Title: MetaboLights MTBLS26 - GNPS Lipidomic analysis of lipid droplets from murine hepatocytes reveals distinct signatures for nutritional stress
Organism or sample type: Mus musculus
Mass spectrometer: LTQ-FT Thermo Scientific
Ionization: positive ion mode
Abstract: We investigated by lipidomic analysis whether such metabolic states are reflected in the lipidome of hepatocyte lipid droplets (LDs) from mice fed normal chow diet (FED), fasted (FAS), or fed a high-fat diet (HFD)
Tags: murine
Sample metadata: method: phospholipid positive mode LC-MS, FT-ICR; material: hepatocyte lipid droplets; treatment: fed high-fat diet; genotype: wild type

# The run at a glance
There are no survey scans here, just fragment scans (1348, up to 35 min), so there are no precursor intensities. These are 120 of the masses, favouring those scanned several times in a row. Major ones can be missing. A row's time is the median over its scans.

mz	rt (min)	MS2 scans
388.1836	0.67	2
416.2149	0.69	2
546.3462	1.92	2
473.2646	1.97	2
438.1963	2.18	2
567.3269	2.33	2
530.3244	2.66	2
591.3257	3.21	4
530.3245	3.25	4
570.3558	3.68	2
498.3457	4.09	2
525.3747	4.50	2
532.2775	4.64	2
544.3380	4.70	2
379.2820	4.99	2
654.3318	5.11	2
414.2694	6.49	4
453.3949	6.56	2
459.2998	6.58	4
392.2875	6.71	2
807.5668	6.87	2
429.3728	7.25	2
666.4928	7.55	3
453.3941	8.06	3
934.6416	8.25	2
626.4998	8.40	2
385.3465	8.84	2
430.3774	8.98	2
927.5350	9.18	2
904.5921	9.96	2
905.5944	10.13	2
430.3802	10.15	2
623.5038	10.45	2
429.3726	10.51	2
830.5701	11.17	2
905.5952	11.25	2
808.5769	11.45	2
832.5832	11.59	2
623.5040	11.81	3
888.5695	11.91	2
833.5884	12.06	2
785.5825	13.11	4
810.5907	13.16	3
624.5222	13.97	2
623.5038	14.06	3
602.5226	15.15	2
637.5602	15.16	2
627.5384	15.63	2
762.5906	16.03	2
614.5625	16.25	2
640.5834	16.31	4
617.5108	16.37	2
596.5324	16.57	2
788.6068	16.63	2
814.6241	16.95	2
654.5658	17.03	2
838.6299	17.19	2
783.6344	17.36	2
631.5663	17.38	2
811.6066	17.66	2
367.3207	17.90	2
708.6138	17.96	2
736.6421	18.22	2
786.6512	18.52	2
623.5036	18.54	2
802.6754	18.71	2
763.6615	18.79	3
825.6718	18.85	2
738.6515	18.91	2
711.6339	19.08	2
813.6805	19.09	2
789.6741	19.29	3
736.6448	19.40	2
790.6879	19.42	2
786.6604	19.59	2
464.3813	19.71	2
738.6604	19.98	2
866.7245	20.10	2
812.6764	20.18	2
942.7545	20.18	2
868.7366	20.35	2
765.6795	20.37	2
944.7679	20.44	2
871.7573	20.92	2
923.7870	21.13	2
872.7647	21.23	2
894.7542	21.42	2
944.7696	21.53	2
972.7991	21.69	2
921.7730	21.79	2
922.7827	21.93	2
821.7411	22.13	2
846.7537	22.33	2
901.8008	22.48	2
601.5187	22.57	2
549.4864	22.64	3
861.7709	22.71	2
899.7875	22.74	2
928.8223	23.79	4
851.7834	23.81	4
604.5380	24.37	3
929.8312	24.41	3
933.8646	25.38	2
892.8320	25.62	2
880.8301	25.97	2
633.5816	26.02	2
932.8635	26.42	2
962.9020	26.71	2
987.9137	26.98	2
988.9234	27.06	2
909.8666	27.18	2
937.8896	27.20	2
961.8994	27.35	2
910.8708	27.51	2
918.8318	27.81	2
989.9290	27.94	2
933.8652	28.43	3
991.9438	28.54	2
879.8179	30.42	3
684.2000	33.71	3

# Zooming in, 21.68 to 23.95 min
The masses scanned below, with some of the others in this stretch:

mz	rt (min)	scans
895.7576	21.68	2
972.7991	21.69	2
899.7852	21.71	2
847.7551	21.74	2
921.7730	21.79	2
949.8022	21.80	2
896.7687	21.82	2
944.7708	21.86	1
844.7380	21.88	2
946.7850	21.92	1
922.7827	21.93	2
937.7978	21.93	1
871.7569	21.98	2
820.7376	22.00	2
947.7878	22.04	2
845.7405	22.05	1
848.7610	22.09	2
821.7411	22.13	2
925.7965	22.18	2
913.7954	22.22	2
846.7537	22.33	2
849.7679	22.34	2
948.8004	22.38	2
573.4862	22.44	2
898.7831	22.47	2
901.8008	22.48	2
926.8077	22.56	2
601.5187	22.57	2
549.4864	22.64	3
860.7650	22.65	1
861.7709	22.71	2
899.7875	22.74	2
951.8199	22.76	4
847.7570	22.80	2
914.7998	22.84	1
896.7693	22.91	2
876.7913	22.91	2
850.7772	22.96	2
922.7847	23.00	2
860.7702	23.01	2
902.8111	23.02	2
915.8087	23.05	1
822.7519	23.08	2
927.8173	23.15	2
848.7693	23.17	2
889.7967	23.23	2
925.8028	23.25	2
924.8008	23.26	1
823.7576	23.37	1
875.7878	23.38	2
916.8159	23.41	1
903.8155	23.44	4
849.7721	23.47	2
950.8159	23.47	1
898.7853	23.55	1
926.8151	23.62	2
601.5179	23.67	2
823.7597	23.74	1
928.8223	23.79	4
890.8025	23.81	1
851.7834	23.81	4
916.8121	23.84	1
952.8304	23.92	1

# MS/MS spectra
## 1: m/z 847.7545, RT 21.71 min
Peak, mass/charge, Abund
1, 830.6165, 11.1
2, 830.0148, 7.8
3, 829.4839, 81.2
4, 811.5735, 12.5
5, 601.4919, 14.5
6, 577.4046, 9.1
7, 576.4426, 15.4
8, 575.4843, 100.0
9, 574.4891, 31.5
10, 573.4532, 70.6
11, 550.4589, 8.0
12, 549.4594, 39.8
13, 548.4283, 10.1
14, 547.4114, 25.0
Tentative composition C53H100NO6+. The selected precursor is its M+1 isotope peak.

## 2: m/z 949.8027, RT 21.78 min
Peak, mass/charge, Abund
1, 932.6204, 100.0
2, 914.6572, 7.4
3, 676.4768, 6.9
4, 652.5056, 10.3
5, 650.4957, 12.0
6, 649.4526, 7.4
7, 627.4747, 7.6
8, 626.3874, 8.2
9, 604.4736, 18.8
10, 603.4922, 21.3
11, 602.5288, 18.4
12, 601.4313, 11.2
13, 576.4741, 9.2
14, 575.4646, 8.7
Tentative composition C61H106NO6+. The selected precursor is its M+1 isotope peak.

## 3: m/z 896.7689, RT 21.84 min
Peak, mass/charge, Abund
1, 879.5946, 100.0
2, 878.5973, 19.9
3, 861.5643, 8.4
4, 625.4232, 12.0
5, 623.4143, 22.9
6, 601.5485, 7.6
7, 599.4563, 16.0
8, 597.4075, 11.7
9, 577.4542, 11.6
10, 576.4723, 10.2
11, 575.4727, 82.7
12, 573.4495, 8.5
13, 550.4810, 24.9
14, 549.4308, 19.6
Peaks explained: 575.4727 C36H63O5+, 573.4495 C36H61O5+, 550.4810 C34H64NO4+. Tentative composition C57H102NO6+. Much of the strong signal is not assigned to this ion.

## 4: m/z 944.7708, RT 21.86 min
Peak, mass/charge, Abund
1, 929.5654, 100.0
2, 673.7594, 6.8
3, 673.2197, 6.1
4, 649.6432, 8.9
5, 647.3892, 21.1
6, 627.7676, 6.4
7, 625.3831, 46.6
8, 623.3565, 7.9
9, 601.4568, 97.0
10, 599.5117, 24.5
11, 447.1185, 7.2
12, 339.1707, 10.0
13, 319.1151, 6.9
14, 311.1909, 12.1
Tentative composition C59H103NNaO6+. Another ion of the same compound would help confirm this. Much of the strong signal is not assigned to this ion.

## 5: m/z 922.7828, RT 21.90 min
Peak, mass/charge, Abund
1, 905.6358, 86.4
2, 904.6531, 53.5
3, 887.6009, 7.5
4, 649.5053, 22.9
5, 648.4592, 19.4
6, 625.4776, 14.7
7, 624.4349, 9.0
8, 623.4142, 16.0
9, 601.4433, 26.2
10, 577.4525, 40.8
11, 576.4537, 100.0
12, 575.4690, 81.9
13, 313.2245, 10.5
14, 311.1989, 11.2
Tentative composition C59H104NO6+. Estimated probability 0.74.

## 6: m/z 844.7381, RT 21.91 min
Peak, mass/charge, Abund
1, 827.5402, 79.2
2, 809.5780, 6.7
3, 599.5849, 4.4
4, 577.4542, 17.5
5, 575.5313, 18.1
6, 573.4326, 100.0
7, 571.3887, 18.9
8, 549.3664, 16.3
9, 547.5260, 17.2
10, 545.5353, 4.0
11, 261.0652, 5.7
Tentative composition C53H98NO6+. A better scan would help confirm this. Much of the strong signal is not assigned to this ion.

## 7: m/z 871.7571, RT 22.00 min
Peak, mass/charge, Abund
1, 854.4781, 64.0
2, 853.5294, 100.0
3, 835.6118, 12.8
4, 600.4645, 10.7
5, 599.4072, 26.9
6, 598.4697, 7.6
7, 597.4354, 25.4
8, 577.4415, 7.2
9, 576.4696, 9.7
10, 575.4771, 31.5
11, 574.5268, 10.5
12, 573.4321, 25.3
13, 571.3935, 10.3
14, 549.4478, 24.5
Tentative composition C55H100NO6+. The selected precursor is its M+1 isotope peak.

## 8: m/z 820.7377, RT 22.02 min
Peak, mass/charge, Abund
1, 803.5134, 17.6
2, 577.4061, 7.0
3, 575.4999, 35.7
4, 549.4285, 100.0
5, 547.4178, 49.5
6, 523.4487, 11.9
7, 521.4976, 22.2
Tentative composition C51H98NO6+. Much of the strong signal is not assigned to this ion.

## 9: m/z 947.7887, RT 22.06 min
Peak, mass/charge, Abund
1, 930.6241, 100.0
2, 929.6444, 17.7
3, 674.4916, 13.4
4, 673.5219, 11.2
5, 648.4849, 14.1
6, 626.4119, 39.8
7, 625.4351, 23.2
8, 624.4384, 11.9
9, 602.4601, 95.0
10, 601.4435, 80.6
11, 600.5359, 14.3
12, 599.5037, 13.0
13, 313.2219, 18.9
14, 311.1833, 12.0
Tentative composition C61H104NO6+. The selected precursor is its M+1 isotope peak. Estimated probability 0.68.

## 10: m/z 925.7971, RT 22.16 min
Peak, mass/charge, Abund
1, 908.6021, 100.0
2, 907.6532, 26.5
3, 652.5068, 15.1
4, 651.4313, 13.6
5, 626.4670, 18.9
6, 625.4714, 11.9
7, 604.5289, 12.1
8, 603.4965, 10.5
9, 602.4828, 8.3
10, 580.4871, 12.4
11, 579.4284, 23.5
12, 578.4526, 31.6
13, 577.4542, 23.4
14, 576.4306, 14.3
Tentative composition C59H106NO6+. The selected precursor is its M+1 isotope peak.

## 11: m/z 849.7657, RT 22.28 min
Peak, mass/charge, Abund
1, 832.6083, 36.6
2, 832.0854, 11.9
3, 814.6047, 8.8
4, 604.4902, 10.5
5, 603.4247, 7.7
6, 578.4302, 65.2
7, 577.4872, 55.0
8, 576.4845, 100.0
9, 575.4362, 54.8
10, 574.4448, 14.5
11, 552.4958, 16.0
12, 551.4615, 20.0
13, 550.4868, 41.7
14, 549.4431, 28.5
Tentative composition C57H101O4+.

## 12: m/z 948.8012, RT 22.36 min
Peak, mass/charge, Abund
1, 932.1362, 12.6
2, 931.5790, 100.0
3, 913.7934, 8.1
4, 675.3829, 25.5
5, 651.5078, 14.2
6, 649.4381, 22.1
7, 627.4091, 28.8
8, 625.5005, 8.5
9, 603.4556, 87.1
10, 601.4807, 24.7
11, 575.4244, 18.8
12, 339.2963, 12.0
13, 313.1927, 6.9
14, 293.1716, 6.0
Assigned product ions: 601.4807 C38H65O5+, 313.1927 C24H25+. Tentative composition C61H106NO6+. Much of the strong signal is not assigned to this ion.

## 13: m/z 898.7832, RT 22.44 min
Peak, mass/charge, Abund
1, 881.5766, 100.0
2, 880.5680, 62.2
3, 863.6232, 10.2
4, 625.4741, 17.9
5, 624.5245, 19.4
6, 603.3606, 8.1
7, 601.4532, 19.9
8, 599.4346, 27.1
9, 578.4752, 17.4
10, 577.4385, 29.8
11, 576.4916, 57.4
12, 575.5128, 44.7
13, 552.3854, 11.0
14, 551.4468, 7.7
Tentative composition C57H104NO6+. Much of the strong signal is not assigned to this ion.

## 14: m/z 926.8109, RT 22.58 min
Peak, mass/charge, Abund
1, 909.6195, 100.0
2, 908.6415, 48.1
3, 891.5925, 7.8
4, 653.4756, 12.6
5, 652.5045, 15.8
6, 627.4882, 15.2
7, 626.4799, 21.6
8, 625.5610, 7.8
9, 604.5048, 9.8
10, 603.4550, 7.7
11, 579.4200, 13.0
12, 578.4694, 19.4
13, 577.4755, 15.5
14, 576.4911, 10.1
Tentative composition C59H108NO6+. A better scan would help confirm this. Much of the strong signal is not assigned to this ion.

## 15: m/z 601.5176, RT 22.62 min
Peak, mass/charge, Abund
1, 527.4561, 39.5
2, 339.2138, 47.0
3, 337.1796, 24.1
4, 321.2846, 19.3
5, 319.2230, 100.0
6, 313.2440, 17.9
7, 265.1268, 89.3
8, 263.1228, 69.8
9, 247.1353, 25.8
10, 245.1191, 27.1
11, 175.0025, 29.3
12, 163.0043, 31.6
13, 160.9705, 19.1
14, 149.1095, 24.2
Assigned ions: 247.1353 C15H19O3+, 245.1191 C15H17O3+. Tentative composition C39H69O4+. Much of the strong signal is not assigned to this ion.

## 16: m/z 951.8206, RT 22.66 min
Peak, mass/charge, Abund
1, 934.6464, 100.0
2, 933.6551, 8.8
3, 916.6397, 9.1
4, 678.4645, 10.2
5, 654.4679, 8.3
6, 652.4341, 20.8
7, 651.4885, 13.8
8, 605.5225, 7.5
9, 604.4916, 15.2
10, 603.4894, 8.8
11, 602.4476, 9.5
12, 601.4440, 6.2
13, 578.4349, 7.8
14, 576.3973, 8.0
Tentative composition C61H108NO6+. The selected precursor is its M+1 isotope peak.

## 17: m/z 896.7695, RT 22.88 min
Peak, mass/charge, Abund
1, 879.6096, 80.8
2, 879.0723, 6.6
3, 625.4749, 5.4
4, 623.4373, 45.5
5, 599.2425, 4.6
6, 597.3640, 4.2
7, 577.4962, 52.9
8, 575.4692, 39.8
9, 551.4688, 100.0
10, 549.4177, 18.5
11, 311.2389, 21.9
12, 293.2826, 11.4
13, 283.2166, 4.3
Fragment formulas: 577.4962 C40H65O2+, 575.4692 C36H63O5+, 551.4688 C34H63O5+, 311.2389 C22H31O+. Tentative composition C57H102NO6+.

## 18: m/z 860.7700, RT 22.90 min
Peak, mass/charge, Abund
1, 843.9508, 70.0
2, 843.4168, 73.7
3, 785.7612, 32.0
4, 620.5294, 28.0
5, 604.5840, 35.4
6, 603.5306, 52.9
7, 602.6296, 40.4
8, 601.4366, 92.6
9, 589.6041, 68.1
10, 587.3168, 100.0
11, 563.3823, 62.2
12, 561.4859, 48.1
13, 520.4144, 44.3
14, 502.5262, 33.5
Tentative composition C54H102NO6+. Much of the strong signal is not assigned to this ion.

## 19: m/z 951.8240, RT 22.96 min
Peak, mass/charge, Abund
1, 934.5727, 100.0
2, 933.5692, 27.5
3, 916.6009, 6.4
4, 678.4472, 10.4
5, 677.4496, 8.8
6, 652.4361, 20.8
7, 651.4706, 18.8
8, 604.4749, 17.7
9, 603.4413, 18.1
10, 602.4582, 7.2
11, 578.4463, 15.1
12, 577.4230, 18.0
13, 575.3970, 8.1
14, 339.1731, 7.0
Tentative composition C61H108NO6+. The selected precursor is its M+1 isotope peak.

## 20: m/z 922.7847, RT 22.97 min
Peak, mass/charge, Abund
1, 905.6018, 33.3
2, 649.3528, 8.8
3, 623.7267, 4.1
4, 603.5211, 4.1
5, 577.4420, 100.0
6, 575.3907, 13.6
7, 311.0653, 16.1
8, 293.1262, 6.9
Tentative composition C59H104NO6+.

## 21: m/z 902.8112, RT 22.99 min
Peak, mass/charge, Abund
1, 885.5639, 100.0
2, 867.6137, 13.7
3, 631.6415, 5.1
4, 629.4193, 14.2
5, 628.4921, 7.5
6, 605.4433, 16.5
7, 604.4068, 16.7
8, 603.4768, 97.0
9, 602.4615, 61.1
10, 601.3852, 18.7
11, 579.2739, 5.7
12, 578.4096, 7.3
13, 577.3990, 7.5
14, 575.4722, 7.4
Tentative composition C57H108NO6+. A better scan would help confirm this. Much of the strong signal is not assigned to this ion.

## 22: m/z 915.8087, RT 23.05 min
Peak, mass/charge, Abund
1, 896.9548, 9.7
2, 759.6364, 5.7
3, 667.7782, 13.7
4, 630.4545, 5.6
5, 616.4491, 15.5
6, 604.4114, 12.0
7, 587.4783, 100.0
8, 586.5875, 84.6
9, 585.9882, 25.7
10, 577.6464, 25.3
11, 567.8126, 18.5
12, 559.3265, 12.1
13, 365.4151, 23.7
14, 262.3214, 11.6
Tentative composition C57H107N2O6+. Another ion of the same compound would help confirm this. Estimated probability 0.60.

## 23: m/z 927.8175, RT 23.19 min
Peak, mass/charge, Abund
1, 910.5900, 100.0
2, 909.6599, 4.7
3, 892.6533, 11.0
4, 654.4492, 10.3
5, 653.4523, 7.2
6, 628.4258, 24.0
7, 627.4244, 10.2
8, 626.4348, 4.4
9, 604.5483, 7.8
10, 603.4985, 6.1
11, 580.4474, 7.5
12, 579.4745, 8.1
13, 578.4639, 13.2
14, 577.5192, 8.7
Tentative composition C59H108NO6+. The selected precursor is its M+1 isotope peak.

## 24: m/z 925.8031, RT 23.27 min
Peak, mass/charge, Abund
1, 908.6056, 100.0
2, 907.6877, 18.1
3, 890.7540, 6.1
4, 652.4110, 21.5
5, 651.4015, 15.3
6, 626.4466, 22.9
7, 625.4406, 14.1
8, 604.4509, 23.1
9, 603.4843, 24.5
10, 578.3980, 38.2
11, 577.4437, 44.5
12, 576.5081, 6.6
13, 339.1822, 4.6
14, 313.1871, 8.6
Tentative composition C59H106NO6+. The selected precursor is its M+1 isotope peak.

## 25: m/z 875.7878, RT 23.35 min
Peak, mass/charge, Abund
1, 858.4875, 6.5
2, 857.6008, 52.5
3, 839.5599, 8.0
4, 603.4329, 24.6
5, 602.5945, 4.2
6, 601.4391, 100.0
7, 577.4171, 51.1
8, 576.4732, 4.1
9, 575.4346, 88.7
Tentative composition C54H103N2O6+. Another ion of the same compound would help confirm this. Much of the strong signal is not assigned to this ion.

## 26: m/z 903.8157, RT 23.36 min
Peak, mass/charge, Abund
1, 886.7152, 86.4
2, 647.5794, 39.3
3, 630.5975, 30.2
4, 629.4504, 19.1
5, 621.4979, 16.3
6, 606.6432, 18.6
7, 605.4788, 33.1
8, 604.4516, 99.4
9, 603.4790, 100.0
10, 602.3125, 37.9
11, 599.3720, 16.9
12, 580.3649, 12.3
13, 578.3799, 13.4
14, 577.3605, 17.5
Tentative composition C57H108NO6+. The selected precursor is its M+1 isotope peak.

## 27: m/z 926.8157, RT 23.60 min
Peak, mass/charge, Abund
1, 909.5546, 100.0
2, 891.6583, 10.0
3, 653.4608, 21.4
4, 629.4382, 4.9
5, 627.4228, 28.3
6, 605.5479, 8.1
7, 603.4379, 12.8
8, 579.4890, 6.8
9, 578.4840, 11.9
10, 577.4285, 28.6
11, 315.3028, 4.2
Tentative composition C59H108NO6+. Much of the strong signal is not assigned to this ion.

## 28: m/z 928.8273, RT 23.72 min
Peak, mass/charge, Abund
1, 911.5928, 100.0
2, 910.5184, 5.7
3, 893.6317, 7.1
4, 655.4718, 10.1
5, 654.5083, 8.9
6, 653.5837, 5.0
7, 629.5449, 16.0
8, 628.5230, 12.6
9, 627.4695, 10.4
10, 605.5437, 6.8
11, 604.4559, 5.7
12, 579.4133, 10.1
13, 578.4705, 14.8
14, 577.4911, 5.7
Tentative composition C59H110NO6+. Much of the strong signal is not assigned to this ion.

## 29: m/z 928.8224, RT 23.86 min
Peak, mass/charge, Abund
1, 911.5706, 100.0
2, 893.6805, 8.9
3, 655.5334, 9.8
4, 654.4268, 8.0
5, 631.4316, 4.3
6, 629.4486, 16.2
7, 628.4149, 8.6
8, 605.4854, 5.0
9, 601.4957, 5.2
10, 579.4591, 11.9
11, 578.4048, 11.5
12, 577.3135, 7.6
Tentative composition C59H108NO6+. The selected precursor is its M+2 isotope peak.

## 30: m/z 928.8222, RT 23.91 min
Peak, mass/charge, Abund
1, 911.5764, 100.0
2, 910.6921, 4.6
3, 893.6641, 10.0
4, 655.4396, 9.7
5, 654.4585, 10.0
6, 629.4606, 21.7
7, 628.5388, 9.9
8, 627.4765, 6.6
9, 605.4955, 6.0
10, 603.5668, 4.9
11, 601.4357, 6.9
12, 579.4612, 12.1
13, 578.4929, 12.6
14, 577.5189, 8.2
Tentative composition C59H108NO6+. The selected precursor is its M+2 isotope peak.

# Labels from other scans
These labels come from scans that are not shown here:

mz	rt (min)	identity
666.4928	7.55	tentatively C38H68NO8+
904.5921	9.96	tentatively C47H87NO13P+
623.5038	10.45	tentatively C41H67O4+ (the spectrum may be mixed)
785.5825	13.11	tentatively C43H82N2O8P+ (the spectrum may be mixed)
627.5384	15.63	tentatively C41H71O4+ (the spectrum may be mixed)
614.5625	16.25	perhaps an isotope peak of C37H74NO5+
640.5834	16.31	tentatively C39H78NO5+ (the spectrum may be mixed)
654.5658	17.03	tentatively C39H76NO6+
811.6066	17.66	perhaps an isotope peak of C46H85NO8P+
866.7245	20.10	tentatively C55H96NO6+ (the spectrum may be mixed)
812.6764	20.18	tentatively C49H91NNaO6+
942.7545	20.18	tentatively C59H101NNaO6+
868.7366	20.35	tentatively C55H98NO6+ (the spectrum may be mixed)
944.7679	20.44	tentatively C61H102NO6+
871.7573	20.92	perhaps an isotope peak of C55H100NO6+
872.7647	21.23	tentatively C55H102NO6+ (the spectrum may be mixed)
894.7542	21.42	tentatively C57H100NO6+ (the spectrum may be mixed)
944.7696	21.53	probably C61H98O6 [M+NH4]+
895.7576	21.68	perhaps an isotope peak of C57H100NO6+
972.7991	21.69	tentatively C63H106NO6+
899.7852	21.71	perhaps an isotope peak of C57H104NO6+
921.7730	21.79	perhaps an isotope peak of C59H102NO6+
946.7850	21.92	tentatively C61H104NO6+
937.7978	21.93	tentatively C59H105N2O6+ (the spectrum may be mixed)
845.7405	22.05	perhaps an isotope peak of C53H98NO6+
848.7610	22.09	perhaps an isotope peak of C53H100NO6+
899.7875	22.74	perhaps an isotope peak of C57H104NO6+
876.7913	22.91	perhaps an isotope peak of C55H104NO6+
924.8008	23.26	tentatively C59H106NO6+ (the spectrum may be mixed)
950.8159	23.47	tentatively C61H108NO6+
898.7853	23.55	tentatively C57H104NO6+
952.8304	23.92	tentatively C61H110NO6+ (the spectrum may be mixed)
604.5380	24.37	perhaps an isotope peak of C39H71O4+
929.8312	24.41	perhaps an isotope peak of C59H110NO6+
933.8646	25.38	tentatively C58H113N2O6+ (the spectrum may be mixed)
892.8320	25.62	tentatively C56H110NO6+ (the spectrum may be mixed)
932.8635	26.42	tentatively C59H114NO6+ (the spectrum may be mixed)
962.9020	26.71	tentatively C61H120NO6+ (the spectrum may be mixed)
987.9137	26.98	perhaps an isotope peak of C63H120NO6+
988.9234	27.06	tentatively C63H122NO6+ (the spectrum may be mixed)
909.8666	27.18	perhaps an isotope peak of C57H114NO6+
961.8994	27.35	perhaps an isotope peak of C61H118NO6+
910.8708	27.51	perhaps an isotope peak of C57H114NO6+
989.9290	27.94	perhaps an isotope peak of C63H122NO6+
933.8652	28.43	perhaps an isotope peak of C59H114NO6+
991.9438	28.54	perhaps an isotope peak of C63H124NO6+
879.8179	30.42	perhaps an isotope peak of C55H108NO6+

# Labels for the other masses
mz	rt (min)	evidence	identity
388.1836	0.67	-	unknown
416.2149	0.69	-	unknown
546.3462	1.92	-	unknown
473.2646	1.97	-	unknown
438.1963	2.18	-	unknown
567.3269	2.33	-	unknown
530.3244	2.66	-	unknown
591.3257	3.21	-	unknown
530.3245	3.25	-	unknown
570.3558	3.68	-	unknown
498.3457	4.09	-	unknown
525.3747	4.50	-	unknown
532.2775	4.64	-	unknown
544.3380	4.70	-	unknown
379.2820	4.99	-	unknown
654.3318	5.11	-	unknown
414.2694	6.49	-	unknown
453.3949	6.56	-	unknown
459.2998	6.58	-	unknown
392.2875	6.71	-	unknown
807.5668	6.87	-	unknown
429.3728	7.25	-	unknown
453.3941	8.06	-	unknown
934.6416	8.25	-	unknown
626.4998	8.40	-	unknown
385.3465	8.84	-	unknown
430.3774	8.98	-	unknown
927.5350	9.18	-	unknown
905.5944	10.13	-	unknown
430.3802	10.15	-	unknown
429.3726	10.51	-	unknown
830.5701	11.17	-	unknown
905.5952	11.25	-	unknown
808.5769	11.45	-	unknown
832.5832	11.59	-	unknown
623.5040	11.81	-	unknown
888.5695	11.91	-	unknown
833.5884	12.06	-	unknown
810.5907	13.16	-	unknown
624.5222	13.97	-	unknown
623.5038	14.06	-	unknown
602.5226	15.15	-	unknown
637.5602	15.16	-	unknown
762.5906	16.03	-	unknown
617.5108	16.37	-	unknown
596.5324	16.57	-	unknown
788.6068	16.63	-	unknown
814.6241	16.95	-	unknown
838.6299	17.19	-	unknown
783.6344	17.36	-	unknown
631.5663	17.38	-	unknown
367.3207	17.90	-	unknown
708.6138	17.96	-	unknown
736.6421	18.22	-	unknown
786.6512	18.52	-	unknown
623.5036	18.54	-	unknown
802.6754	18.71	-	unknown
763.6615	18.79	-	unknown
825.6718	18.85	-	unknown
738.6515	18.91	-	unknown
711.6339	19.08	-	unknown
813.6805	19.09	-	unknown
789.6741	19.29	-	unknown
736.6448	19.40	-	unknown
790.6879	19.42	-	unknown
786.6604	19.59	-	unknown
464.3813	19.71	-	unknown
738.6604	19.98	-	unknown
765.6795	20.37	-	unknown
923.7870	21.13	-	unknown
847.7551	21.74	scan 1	perhaps an isotope peak of C53H100NO6+
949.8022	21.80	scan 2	perhaps an isotope peak of C61H106NO6+
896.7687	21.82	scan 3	tentatively C57H102NO6+ (the spectrum may be mixed)
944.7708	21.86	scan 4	tentatively C59H103NNaO6+ (the spectrum may be mixed)
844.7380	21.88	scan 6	tentatively C53H98NO6+ (the spectrum may be mixed)
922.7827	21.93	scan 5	tentatively C59H104NO6+
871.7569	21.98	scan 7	perhaps an isotope peak of C55H100NO6+
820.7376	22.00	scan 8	tentatively C51H98NO6+ (the spectrum may be mixed)
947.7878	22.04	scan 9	perhaps an isotope peak of C61H104NO6+
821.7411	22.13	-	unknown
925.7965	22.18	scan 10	perhaps an isotope peak of C59H106NO6+
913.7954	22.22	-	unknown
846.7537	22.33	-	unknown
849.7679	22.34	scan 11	tentatively C57H101O4+
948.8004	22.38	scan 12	tentatively C61H106NO6+ (the spectrum may be mixed)
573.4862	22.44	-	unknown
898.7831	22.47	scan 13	tentatively C57H104NO6+ (the spectrum may be mixed)
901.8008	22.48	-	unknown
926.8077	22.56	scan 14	tentatively C59H108NO6+ (the spectrum may be mixed)
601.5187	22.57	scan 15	tentatively C39H69O4+ (the spectrum may be mixed)
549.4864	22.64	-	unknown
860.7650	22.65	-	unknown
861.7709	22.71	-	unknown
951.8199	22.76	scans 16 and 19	perhaps an isotope peak of C61H108NO6+
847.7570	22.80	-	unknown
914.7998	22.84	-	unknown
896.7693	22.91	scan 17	tentatively C57H102NO6+
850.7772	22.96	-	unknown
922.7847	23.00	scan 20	tentatively C59H104NO6+
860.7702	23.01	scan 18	tentatively C54H102NO6+ (the spectrum may be mixed)
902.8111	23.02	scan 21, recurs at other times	tentatively C57H108NO6+ (the spectrum may be mixed) (perhaps background, or a peak's tail)
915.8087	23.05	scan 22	tentatively C57H107N2O6+
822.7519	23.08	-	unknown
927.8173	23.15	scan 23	perhaps an isotope peak of C59H108NO6+
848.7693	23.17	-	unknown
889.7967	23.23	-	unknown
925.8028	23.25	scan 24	perhaps an isotope peak of C59H106NO6+
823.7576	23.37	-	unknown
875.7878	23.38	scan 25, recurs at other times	tentatively C54H103N2O6+ (the spectrum may be mixed) (perhaps background, or a peak's tail)
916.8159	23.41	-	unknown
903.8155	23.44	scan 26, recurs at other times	perhaps an isotope peak of C57H108NO6+ (perhaps background, or a peak's tail)
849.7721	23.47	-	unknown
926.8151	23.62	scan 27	tentatively C59H108NO6+ (the spectrum may be mixed)
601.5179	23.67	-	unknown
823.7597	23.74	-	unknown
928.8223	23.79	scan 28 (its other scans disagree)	tentatively C59H110NO6+ (the spectrum may be mixed)
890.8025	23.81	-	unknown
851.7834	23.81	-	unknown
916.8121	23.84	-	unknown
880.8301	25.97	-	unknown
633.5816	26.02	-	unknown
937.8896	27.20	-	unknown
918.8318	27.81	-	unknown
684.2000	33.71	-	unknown